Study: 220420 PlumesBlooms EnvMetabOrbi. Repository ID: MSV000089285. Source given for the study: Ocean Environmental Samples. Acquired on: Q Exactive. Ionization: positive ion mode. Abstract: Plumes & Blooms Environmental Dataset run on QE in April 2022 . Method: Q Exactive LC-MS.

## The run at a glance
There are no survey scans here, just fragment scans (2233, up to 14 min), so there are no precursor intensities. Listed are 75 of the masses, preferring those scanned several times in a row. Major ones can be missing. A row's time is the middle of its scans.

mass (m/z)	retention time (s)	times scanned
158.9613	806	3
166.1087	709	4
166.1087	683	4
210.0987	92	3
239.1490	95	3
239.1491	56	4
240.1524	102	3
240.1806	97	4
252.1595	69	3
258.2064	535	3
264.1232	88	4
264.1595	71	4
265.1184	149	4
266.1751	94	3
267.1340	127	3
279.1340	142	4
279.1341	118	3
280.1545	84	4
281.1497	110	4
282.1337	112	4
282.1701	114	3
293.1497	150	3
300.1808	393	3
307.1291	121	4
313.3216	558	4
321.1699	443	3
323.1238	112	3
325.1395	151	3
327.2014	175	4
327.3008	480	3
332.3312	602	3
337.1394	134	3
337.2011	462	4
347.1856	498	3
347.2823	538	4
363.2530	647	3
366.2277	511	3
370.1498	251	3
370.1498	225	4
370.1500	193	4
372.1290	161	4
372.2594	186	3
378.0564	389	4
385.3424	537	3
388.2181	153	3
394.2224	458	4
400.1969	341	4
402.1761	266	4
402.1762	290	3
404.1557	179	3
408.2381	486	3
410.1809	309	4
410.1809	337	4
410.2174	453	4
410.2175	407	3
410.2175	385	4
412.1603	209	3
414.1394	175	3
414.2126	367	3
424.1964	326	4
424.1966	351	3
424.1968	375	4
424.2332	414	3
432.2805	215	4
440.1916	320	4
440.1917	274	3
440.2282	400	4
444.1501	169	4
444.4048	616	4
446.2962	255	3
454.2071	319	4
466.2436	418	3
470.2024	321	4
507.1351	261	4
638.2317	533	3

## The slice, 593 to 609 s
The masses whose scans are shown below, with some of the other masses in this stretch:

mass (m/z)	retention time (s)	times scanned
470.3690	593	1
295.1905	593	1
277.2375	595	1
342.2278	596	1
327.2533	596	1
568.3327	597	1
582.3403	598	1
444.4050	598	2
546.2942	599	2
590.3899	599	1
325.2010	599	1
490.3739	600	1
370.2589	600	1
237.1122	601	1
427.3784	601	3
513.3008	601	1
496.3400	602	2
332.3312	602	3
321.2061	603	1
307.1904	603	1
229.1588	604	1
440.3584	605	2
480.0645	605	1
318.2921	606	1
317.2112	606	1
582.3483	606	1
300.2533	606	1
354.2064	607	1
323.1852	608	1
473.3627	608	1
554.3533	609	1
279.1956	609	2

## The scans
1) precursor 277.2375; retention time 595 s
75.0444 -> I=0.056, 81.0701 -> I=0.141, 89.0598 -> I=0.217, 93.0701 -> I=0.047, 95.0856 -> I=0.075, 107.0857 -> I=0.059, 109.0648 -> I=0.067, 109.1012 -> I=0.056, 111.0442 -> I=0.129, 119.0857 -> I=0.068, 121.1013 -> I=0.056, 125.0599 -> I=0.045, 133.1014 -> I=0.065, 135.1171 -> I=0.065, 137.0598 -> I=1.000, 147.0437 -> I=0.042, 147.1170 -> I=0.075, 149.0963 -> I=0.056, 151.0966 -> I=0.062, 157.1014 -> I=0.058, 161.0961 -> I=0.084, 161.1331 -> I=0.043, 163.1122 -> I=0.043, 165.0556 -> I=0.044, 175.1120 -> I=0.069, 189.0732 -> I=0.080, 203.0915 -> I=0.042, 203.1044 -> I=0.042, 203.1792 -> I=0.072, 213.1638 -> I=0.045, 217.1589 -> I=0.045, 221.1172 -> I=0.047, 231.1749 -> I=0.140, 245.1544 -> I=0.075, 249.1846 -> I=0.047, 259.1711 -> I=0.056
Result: C15H33O4+; most likely C15H32O4 as [M+H]+. No structure assigned.

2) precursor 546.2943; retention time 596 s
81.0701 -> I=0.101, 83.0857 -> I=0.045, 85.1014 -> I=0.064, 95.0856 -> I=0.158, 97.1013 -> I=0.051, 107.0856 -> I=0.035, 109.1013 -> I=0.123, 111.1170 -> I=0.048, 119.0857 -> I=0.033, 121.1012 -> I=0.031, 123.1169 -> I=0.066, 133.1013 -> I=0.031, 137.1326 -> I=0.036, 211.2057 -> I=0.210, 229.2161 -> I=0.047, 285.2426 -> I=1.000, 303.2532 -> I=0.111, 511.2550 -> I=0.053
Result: A weak lead: SQMG 14:0, C23H44O11S, [M+NH4]+. Confidence 0.65.
Assigned peaks:
- 81.0701 = C6H9+
- 83.0857 = C6H11+
- 85.1014 = C6H13+
- 95.0856 = C7H11+
- 97.1013 = C7H13+
- 109.1013 = C8H13+
- 111.1170 = C8H15+
- 123.1169 = C9H15+
- 211.2057 = C14H27O+
- 229.2161 = C14H29O2+
- 285.2426 = C17H33O3+
- 303.2532 = C17H35O4+

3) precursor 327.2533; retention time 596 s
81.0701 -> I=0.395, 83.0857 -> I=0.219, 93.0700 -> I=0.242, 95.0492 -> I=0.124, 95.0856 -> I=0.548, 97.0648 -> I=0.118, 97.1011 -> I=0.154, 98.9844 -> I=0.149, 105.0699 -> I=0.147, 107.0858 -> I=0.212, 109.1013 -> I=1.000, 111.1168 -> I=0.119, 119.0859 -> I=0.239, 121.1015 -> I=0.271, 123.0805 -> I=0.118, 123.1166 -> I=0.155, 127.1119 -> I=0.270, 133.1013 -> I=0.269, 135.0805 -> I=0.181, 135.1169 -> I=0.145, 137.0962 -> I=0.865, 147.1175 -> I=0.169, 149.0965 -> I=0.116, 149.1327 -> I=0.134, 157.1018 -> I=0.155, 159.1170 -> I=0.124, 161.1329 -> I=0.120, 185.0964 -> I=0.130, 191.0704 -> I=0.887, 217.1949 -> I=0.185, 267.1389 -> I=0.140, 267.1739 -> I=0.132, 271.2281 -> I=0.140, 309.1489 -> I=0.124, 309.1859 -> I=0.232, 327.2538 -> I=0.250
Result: C19H35O4+; most likely C19H34O4 as [M+H]+. No structure assigned. Confidence 0.85.
Assigned peaks:
- 81.0701 = C6H9+
- 83.0857 = C6H11+
- 93.0700 = C7H9+
- 95.0492 = C6H7O+
- 95.0856 = C7H11+
- 97.0648 = C6H9O+
- 97.1011 = C7H13+
- 105.0699 = C8H9+
- 107.0858 = C8H11+
- 109.1013 = C8H13+
- 111.1168 = C8H15+
- 119.0859 = C9H11+
- 121.1015 = C9H13+
- 123.0805 = C8H11O+
- 123.1166 = C9H15+
- 127.1119 = C8H15O+
- 133.1013 = C10H13+
- 135.0805 = C9H11O+
- 135.1169 = C10H15+ (loss of C9H20O4)
- 137.0962 = C9H13O+ (loss of C10H22O3)
- 147.1175 = C11H15+
- 149.0965 = C10H13O+
- 149.1327 = C11H17+ (loss of C8H18O4)
- 157.1018 = C12H13+
- 159.1170 = C12H15+
- 161.1329 = C12H17+
- 217.1949 = C16H25+
- 327.2538 = precursor

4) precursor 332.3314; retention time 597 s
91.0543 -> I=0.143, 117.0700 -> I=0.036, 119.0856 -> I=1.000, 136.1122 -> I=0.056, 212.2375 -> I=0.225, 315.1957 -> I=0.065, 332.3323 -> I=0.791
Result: Likely dodecyl-[(4-ethylphenyl)methyl]-dimethylazanium, CCCCCCCCCCCC[N+](C)(C)Cc1ccc(CC)cc1 or a close isomer (C23H42N, [M]+). Confidence 0.71.
Assigned peaks:
- 91.0543 = C7H7+
- 119.0856 = C9H11+
- 136.1122 = C9H14N+ (loss of C14H28)
- 212.2375 = C14H30N+ (loss of C9H12)
- 332.3323 = precursor

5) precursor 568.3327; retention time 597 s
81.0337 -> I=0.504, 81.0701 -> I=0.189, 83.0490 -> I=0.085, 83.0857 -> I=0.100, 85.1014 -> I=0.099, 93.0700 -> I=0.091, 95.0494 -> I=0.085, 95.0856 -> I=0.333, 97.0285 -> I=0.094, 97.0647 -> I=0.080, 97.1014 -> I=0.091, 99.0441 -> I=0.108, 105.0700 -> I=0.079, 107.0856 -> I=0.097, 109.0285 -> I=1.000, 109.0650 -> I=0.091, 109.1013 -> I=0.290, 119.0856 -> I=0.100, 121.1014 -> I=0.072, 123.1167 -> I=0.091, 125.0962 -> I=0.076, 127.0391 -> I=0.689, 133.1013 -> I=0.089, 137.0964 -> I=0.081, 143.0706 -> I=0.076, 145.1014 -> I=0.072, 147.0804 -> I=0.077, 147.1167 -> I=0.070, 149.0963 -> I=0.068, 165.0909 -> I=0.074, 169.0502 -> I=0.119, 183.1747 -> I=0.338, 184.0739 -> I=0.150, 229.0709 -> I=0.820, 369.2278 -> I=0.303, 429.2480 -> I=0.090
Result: C26H50NO12+; most likely C26H46O12 as [M+NH4]+. No structure assigned. Confidence 0.96.
Assigned peaks:
- 81.0337 = C5H5O+
- 81.0701 = C6H9+
- 83.0490 = C5H7O+
- 83.0857 = C6H11+
- 85.1014 = C6H13+
- 93.0700 = C7H9+
- 95.0494 = C6H7O+
- 95.0856 = C7H11+
- 97.0285 = C5H5O2+
- 97.0647 = C6H9O+
- 97.1014 = C7H13+
- 99.0441 = C5H7O2+
- 105.0700 = C8H9+
- 107.0856 = C8H11+
- 109.0285 = C6H5O2+
- 109.0650 = C7H9O+
- 109.1013 = C8H13+
- 119.0856 = C9H11+
- 121.1014 = C9H13+
- 123.1167 = C9H15+
- 125.0962 = C8H13O+
- 127.0391 = C6H7O3+
- 133.1013 = C10H13+
- 137.0964 = C9H13O+
- 143.0706 = C7H11O3+
- 145.1014 = C11H13+
- 147.0804 = C10H11O+
- 147.1167 = C11H15+
- 149.0963 = C10H13O+
- 165.0909 = C10H13O2+
- 169.0502 = C8H9O4+
- 183.1747 = C12H23O+
- 229.0709 = C10H13O6+

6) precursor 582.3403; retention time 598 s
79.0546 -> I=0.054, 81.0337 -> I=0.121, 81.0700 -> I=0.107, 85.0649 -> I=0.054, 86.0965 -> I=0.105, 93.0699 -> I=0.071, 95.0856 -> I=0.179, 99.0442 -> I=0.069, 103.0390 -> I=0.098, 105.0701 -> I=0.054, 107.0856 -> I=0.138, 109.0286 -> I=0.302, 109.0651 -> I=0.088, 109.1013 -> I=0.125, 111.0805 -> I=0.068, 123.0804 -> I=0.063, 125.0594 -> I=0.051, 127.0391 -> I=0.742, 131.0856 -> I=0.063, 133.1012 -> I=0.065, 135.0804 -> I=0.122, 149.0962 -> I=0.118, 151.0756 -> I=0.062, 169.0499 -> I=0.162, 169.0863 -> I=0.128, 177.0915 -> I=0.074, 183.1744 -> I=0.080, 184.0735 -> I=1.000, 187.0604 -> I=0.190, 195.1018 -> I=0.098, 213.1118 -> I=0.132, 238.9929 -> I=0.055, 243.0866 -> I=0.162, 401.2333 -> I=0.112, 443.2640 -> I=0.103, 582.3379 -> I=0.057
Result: Fragments with one fitting formula: 169.0863 C9H13O3+, 169.0499 C8H9O4+, 151.0756 C9H11O2+, 149.0962 C10H13O+, 135.0804 C9H11O+, 133.1012 C10H13+, 131.0856 C10H11+, 127.0391 C6H7O3+, 125.0594 C7H9O2+, 123.0804 C8H11O+, 111.0805 C7H11O+, 109.1013 C8H13+, 109.0651 C7H9O+, 109.0286 C6H5O2+, 107.0856 C8H11+, 105.0701 C8H9+, 103.0390 C4H7O3+, 99.0442 C5H7O2+, 95.0856 C7H11+, 93.0699 C7H9+, 86.0965 C5H12N+, 85.0649 C5H9O+, 81.0700 C6H9+, 81.0337 C5H5O+, 79.0546 C6H7+. Formula candidates: C27H53NO10P+, score 0.44; C32H49NNaO7+, score 0.12. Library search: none.

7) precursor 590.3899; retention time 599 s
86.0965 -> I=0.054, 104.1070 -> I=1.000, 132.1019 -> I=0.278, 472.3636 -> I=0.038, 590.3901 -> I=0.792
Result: Fragments with one fitting formula: 132.1019 C6H14NO2+, 104.1070 C5H14NO+, 86.0965 C5H12N+. Formula candidates: C30H56NO10+, score 0.83. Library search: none.

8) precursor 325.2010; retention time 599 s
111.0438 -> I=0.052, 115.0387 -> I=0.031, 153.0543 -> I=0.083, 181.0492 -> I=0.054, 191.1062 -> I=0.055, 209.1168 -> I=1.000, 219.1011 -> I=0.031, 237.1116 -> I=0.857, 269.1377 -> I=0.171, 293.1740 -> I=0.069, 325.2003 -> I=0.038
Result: C18H29O5+; most likely C18H28O5 as [M+H]+. No structure assigned. Confidence 0.84.
Assigned peaks:
- 111.0438 = C6H7O2+
- 153.0543 = C8H9O3+ (loss of C10H20O2)
- 181.0492 = C9H9O4+ (loss of C9H20O)
- 191.1062 = C12H15O2+ (loss of C6H14O3)
- 209.1168 = C12H17O3+ (loss of C6H12O2)
- 237.1116 = C13H17O4+ (loss of C5H12O)
- 269.1377 = C14H21O5+ (loss of C4H8)
- 293.1740 = C17H25O4+ (loss of CH4O)
- 325.2003 = precursor

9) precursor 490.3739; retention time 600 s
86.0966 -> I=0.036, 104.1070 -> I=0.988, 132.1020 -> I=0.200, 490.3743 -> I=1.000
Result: Likely LDGCC 16:0, CCCCCCCCCCCCCCCC(=O)OCC(O)COC(OCC[N+](C)(C)C)C(=O)[O-] or a close isomer (C26H51NO7, [M+H]+). Confidence 0.84.
Assigned peaks:
- 104.1070 = C5H14NO+
- 132.1020 = C6H14NO2+
- 490.3743 = precursor

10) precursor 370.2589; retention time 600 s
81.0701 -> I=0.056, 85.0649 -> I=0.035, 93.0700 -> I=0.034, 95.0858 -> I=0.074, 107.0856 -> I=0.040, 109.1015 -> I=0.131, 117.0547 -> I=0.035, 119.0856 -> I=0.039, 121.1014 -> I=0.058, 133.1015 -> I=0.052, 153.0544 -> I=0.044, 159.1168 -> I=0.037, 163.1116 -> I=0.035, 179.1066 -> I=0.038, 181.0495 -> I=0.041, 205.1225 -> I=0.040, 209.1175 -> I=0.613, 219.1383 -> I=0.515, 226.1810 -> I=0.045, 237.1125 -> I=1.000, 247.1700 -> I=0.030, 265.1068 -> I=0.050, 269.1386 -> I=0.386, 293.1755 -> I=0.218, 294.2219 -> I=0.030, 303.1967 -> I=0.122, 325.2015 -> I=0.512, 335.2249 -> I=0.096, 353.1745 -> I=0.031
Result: C20H36NO5+; most likely C20H32O5 as [M+NH4]+. No structure assigned. Confidence 0.73.
Assigned peaks:
- 81.0701 = C6H9+
- 95.0858 = C7H11+
- 107.0856 = C8H11+
- 109.1015 = C8H13+
- 121.1014 = C9H13+
- 133.1015 = C10H13+
- 153.0544 = C8H9O3+
- 181.0495 = C9H9O4+
- 209.1175 = C12H17O3+ (loss of C8H19NO2)
- 226.1810 = C13H24NO2+ (loss of C7H12O3)
- 269.1386 = C14H21O5+ (loss of C6H15N)
- 293.1755 = C17H25O4+
- 303.1967 = C19H27O3+
- 325.2015 = C18H29O5+ (loss of C2H7N)

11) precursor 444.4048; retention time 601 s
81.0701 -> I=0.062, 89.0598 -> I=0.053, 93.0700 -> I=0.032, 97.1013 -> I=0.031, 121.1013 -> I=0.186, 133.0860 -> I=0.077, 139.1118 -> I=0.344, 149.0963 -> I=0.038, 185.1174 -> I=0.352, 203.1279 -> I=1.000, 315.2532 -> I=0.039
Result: C26H54NO4+; most likely C26H50O4 as [M+NH4]+. No structure assigned. Confidence 0.93.
Assigned peaks:
- 81.0701 = C6H9+
- 121.1013 = C9H13+
- 139.1118 = C9H15O+
- 185.1174 = C10H17O3+
- 203.1279 = C10H19O4+
Structure candidates for C26H50O4 [M+NH4]+, most likely first:
- bis (2ethylhexyl) sebacate, CCCCC(CC)COC(=O)CCCCCCCCC(=O)OCC(CC)CCCC (0.22)
- Dioctyl sebacate, CCCCCCCCOC(=O)CCCCCCCCC(=O)OCCCCCCCC (0.08)
- not listed (0.70)

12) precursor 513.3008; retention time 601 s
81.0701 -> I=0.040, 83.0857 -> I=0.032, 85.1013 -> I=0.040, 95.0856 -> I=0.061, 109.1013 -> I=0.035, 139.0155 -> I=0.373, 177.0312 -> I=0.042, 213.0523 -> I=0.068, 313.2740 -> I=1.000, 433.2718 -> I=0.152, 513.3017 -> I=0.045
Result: Fragments with one fitting formula: 95.0856 C7H11+. Formula candidates: C29H46NaO4S+, score 0.15. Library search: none.

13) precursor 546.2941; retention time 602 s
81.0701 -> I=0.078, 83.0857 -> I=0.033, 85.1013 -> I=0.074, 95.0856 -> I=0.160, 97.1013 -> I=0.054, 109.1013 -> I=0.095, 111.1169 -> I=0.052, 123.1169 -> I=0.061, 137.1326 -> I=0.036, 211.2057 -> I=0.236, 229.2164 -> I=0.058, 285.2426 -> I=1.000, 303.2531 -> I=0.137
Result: A weak lead: SQMG 14:0, C23H44O11S, [M+NH4]+. Confidence 0.67.
Assigned peaks:
- 81.0701 = C6H9+
- 85.1013 = C6H13+
- 95.0856 = C7H11+
- 97.1013 = C7H13+
- 109.1013 = C8H13+
- 111.1169 = C8H15+
- 123.1169 = C9H15+
- 211.2057 = C14H27O+
- 229.2164 = C14H29O2+
- 285.2426 = C17H33O3+
- 303.2531 = C17H35O4+

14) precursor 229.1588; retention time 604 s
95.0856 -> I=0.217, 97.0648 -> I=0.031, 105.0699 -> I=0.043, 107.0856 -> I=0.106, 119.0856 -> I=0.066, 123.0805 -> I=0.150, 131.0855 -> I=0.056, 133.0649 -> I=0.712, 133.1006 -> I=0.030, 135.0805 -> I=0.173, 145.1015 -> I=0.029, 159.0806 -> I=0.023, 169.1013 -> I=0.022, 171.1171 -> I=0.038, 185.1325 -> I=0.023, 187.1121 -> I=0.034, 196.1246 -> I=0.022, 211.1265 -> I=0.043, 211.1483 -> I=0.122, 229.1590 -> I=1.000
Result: Composition C16H21O+; not identified further. Confidence 1.00.
Assigned peaks:
- 95.0856 = C7H11+ (loss of C9H10O)
- 97.0648 = C6H9O+ (loss of C10H12)
- 105.0699 = C8H9+ (loss of C8H12O)
- 107.0856 = C8H11+ (loss of C8H10O)
- 119.0856 = C9H11+ (loss of C7H10O)
- 123.0805 = C8H11O+ (loss of C8H10)
- 131.0855 = C10H11+ (loss of C6H10O)
- 133.0649 = C9H9O+ (loss of C7H12)
- 133.1006 = C10H13+ (loss of C6H8O)
- 135.0805 = C9H11O+ (loss of C7H10)
- 145.1015 = C11H13+ (loss of C5H8O)
- 171.1171 = C13H15+ (loss of C3H6O)
- 187.1121 = C13H15O+ (loss of C3H6)
- 211.1483 = C16H19+ (loss of H2O)
- 229.1590 = precursor

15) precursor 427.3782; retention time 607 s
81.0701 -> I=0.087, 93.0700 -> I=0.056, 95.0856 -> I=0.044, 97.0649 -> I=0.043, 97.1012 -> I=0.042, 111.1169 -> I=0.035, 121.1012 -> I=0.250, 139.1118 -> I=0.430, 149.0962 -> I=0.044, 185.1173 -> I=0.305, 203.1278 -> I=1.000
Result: Appears at about the same time as scan 11, and the two masses fit one molecule, C26H50O4, as [M+NH4]+ there and [M+H]+ here. That would make the ion C26H51O4+.
Assigned peaks:
- 81.0701 = C6H9+
- 93.0700 = C7H9+
- 95.0856 = C7H11+
- 97.0649 = C6H9O+
- 97.1012 = C7H13+
- 121.1012 = C9H13+
- 139.1118 = C9H15O+
- 149.0962 = C10H13O+
- 185.1173 = C10H17O3+
- 203.1278 = C10H19O4+
Structure candidates for C26H50O4 [M+H]+, most likely first:
- bis (2ethylhexyl) sebacate, CCCCC(CC)COC(=O)CCCCCCCCC(=O)OCC(CC)CCCC (0.23)
- Dioctyl sebacate, CCCCCCCCOC(=O)CCCCCCCCC(=O)OCCCCCCCC (0.09)
- 10-O-(2-ethylhexyl) 1-O-octyl decanedioate, CCCCCCCCOC(=O)CCCCCCCCC(=O)OCC(CC)CCCC (0.05)
- bis(6-methylheptyl) decanedioate, CC(C)CCCCCOC(=O)CCCCCCCCC(=O)OCCCCCC(C)C (0.04)
- not listed (0.59)

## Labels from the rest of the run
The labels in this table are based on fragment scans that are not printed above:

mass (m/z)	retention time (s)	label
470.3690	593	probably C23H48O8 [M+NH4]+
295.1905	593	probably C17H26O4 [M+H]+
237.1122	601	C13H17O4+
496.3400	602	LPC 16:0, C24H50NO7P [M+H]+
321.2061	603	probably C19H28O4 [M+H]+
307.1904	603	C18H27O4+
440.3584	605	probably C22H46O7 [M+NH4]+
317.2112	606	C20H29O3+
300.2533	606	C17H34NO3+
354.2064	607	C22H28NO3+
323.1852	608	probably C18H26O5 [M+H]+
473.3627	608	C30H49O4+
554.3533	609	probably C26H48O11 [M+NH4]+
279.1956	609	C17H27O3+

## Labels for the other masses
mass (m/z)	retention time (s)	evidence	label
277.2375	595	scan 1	probably C15H32O4 [M+H]+
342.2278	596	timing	probably [M+NH4]+ of the molecule that gives 325.2010 (C18H28O5)
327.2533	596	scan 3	probably C19H34O4 [M+H]+
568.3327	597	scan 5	probably C26H46O12 [M+NH4]+
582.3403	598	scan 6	unlabelled
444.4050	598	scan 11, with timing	probably [M+NH4]+ of the molecule that gives 427.3784 (C26H50O4)
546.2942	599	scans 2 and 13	tentatively SQMG 14:0, C23H44O11S [M+NH4]+
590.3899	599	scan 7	unlabelled
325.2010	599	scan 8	probably C18H28O5 [M+H]+
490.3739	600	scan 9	likely LDGCC 16:0 or an isomer, C26H51NO7 [M+H]+
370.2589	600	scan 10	probably C20H32O5 [M+NH4]+
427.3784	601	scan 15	probably C26H50O4 [M+H]+
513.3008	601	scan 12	unlabelled
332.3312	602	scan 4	likely dodecyl-[(4-ethylphenyl)methyl]-dimethylazanium or an isomer, C23H42N [M]+, usually a lab contaminant
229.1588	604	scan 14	C16H21O+
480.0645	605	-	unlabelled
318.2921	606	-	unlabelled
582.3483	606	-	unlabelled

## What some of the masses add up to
- At 599 s, 2 masses probably come from one molecule, C18H28O5: 325.2010 [M+H]+ and 342.2278 [M+NH4]+.
- At 601 s, 2 masses probably come from one molecule, C26H50O4: 427.3784 [M+H]+ and 444.4050 [M+NH4]+.